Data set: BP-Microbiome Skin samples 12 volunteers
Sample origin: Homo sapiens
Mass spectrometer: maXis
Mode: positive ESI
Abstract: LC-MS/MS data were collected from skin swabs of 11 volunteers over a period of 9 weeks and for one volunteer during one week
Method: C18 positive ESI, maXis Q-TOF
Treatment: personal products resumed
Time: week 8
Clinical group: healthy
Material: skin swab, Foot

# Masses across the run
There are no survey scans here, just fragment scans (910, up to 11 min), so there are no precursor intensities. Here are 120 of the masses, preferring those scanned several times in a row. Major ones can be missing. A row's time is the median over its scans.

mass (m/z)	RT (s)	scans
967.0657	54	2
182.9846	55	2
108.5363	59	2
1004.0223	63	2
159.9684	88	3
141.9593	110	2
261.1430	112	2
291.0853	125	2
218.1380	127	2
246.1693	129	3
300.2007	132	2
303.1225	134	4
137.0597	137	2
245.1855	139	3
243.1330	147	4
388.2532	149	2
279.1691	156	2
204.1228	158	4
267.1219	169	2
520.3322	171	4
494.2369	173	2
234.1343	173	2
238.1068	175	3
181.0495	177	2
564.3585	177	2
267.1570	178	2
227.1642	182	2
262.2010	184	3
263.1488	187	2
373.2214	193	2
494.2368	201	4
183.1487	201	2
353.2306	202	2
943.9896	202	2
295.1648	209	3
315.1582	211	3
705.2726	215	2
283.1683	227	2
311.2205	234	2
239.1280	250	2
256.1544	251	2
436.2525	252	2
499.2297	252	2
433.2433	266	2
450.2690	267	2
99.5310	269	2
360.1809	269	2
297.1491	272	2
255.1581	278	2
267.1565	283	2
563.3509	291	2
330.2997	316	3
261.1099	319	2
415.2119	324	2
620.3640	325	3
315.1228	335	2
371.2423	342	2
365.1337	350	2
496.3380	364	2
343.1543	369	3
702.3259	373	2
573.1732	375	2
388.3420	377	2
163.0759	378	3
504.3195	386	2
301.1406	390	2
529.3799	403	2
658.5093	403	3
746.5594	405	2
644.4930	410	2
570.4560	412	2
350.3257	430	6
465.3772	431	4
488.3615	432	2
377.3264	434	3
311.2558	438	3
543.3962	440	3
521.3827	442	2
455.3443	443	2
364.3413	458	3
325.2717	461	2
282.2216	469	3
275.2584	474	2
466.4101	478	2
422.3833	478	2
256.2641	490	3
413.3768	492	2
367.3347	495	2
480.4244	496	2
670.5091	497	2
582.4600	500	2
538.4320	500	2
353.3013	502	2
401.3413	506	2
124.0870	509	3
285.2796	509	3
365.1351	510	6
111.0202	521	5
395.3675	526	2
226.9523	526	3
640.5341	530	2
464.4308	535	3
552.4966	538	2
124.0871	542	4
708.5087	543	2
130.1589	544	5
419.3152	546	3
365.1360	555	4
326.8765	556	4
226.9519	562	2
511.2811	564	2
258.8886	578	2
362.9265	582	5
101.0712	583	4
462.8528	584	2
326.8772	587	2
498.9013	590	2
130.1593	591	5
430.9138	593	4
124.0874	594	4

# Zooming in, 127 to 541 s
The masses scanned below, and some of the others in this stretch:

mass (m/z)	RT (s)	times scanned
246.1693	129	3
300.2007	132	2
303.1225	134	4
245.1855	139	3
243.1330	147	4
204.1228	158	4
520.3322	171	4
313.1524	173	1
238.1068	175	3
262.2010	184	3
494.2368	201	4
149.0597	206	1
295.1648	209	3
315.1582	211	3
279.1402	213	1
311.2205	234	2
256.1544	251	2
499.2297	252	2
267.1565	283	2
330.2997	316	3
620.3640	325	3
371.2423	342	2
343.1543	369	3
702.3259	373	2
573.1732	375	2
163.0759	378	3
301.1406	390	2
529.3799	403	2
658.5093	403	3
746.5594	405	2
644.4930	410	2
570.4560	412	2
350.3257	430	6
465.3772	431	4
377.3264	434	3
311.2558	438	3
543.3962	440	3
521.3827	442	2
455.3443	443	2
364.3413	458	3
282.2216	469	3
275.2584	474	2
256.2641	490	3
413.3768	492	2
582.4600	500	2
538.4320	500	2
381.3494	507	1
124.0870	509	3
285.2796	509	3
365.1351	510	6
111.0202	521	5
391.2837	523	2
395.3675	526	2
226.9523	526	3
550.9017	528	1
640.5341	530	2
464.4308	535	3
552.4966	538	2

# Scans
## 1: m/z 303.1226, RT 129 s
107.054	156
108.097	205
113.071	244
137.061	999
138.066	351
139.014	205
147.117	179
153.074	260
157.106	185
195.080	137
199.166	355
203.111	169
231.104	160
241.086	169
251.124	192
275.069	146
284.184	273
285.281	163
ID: Best ion formula, uncertain: C17H19O5+. Some main peaks are unassigned, so the spectrum may be mixed.

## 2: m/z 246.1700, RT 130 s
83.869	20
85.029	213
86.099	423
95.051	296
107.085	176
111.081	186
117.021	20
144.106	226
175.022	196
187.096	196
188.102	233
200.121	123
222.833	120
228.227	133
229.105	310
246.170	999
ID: Best ion formula, uncertain: C12H24NO4+. A better scan would help confirm this.

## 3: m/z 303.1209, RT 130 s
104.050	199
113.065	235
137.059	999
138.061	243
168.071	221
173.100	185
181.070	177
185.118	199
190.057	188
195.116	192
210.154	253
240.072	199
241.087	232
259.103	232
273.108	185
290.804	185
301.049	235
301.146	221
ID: Best ion formula, uncertain: C17H19O5+. A better scan would help confirm this. Some main peaks are unassigned, so the spectrum may be mixed.

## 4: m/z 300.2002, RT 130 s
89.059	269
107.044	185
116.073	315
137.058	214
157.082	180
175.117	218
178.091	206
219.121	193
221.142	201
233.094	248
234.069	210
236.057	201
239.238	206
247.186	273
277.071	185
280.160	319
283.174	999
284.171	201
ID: Composition C12H30NO7+; not identified further. A better scan would help confirm this. Some main peaks are unassigned, so the spectrum may be mixed.

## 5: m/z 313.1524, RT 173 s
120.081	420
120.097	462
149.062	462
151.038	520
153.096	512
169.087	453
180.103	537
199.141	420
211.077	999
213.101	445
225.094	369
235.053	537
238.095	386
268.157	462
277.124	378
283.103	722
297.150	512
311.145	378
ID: Best ion formula, uncertain: C18H21N2O3+. A better scan would help confirm this. Some main peaks are unassigned, so the spectrum may be mixed.

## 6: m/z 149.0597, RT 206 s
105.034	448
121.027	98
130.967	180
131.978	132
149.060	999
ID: Best ion formula, uncertain: C9H9O2+. Possibly formed in the source.
Peak assignments: m/z 105.034 C7H5O+ loss of C2H4O | m/z 121.027 C7H5O2+ loss of C2H4 | m/z 149.060 C9H9O2+ (precursor)

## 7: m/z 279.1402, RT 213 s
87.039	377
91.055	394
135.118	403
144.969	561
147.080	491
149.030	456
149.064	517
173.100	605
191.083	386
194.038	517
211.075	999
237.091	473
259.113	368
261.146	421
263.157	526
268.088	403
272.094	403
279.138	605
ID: Best ion formula, uncertain: C19H19O2+. Possibly formed in the source.

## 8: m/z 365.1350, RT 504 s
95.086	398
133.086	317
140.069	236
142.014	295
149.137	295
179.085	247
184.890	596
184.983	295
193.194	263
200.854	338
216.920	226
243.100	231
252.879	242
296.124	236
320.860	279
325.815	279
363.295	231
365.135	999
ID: By mass alone: 142.014 C5H4NO4+, 95.086 C7H11+. No confident formula. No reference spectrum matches.

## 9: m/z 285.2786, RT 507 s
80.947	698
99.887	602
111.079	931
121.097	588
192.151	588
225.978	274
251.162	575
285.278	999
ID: Best ion formula, uncertain: C18H37O2+.

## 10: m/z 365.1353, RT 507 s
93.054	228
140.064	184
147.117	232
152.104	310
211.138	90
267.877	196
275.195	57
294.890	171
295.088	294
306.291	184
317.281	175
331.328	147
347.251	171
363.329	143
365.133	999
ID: By mass alone: 147.117 C11H15+, 93.054 C3H9O3+. No confident formula. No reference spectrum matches.

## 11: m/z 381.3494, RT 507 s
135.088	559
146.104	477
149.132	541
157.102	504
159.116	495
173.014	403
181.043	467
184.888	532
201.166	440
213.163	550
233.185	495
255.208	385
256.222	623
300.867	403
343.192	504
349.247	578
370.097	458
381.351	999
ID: By mass alone: 157.102 C12H13+, 149.132 C11H17+. No confident formula. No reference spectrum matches.

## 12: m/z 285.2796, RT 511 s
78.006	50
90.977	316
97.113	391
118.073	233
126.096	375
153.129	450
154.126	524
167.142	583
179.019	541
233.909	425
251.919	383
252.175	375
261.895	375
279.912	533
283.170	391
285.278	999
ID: Best ion formula, uncertain: C18H37O2+. A better scan would help confirm this. Some main peaks are unassigned, so the spectrum may be mixed.

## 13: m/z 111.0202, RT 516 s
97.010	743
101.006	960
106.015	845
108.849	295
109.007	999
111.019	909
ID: Best ion formula, uncertain: C2H8O3P+. A better scan would help confirm this. Some main peaks are unassigned, so the spectrum may be mixed.

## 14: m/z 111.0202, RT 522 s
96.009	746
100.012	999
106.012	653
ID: Best ion formula, uncertain: C2H8O3P+. A better scan would help confirm this. Some main peaks are unassigned, so the spectrum may be mixed.

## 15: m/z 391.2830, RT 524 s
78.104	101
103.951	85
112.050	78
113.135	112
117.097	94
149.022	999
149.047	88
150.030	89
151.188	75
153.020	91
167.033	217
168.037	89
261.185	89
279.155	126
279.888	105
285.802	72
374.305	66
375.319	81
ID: C24H39O4+; most likely C24H38O4 as [M+H]+. No structure assigned.
Peak assignments: m/z 149.022 C8H5O3+ | m/z 167.033 C8H7O4+ | m/z 261.185 C17H25O2+

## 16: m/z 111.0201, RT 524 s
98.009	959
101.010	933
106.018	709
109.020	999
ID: Best ion formula, uncertain: C2H8O3P+. A better scan would help confirm this. Some main peaks are unassigned, so the spectrum may be mixed.

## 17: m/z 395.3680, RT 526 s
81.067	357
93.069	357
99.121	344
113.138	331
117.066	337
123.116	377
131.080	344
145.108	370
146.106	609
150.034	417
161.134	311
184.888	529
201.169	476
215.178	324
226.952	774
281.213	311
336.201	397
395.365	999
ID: Best ion formula, uncertain: C29H47+. A better scan would help confirm this. Some main peaks are unassigned, so the spectrum may be mixed.

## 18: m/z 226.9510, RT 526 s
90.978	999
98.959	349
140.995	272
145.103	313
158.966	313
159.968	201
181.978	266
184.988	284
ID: Likely salt cluster ion. A better scan would help confirm this.

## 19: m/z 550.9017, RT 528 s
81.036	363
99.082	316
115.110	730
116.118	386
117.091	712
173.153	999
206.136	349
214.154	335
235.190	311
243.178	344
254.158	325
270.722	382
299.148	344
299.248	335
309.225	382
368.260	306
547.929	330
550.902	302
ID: By mass alone: 116.118 C5H14N3+, 99.082 C6H11O+. No confident formula. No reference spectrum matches.

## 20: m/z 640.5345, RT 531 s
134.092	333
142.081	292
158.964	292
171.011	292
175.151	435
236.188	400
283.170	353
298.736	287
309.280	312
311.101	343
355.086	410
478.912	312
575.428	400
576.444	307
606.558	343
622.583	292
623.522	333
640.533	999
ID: Best ion formula, uncertain: C34H74NO9+. A better scan would help confirm this. Some main peaks are unassigned, so the spectrum may be mixed.

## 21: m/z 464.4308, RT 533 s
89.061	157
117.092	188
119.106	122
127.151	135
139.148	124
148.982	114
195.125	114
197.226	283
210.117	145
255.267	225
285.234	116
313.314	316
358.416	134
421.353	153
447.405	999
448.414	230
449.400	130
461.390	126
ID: Best ion formula, uncertain: C26H58NO5+. A better scan would help confirm this.

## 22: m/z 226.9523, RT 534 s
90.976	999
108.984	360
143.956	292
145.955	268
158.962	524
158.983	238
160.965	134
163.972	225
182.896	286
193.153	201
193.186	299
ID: Likely salt cluster ion. A better scan would help confirm this.

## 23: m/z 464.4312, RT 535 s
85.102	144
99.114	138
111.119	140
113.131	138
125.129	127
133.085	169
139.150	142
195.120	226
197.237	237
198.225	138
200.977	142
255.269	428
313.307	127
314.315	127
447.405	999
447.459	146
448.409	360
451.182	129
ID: Best ion formula, uncertain: C26H58NO5+. A better scan would help confirm this. Some main peaks are unassigned, so the spectrum may be mixed.

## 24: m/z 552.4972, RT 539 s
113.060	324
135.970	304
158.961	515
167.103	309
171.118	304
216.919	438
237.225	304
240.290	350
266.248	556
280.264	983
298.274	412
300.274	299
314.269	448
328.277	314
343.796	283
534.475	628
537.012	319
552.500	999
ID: Best ion formula, uncertain: C34H66NO4+. Some main peaks are unassigned, so the spectrum may be mixed.

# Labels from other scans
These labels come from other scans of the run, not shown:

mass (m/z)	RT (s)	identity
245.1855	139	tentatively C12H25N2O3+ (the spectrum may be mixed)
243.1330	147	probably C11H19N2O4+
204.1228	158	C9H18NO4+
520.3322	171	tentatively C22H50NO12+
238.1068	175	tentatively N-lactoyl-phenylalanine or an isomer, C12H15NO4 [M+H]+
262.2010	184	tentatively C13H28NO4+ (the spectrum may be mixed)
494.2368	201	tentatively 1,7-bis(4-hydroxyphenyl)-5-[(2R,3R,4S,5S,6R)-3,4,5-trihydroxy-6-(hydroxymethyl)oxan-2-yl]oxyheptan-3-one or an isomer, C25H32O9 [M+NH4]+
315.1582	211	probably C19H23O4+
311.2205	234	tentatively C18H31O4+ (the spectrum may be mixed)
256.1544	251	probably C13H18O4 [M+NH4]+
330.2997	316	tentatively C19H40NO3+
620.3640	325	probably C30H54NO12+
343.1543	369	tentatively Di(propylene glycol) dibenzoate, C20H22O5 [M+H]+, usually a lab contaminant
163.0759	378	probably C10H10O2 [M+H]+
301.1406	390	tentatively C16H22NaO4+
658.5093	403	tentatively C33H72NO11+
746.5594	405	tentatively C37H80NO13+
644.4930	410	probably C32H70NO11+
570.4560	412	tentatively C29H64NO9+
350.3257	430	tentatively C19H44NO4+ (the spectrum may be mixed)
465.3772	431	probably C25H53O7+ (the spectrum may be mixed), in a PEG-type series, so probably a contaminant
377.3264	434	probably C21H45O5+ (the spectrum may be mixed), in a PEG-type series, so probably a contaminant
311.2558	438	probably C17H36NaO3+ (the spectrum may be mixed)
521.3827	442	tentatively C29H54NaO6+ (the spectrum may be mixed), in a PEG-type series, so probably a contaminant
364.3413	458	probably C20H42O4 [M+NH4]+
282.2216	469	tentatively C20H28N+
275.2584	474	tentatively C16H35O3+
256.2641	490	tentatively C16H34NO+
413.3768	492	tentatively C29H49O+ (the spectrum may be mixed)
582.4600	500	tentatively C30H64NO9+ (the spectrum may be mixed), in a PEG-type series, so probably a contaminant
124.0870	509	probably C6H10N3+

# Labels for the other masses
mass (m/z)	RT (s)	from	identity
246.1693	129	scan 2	tentatively C12H24NO4+
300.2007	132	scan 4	probably C12H30NO7+ (the spectrum may be mixed), in a PEG-type series, so probably a contaminant
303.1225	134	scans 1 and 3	tentatively C17H19O5+ (the spectrum may be mixed)
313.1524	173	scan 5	tentatively C18H21N2O3+ (the spectrum may be mixed)
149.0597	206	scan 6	tentatively C9H9O2+
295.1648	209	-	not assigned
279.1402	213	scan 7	tentatively C19H19O2+
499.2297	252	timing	probably [2M+Na]+ of the molecule that gives 256.1544 (C13H18O4)
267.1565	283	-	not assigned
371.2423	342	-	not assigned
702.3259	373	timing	probably [2M+NH4]+ of the molecule that gives 343.1543 (tentatively Di(propylene glycol) dibenzoate), usually a lab contaminant
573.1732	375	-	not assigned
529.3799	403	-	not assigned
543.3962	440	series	likely an ethoxylated polymer, in a series with steps of C2H4O
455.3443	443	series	likely an ethoxylated polymer, in a series with steps of C2H4O
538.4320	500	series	likely an ethoxylated polymer, in a series with steps of C2H4O
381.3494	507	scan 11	not assigned
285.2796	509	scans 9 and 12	tentatively C18H37O2+
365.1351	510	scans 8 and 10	not assigned
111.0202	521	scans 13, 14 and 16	tentatively C2H8O3P+ (the spectrum may be mixed)
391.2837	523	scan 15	probably C24H38O4 [M+H]+
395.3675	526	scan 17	tentatively C29H47+ (the spectrum may be mixed)
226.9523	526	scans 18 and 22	probably a salt cluster ion
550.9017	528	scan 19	not assigned
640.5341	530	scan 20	tentatively C34H74NO9+ (the spectrum may be mixed)
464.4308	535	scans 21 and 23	tentatively C26H58NO5+
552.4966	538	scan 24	tentatively C34H66NO4+ (the spectrum may be mixed)

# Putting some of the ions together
- At 251 s, 2 masses probably come from one molecule, C13H18O4: 256.1544 [M+NH4]+ and 499.2297 [2M+Na]+.
- At 369 s, 2 masses probably come from one molecule, tentatively Di(propylene glycol) dibenzoate (C20H22O5), usually a lab contaminant: 343.1543 [M+H]+ and 702.3259 [2M+NH4]+.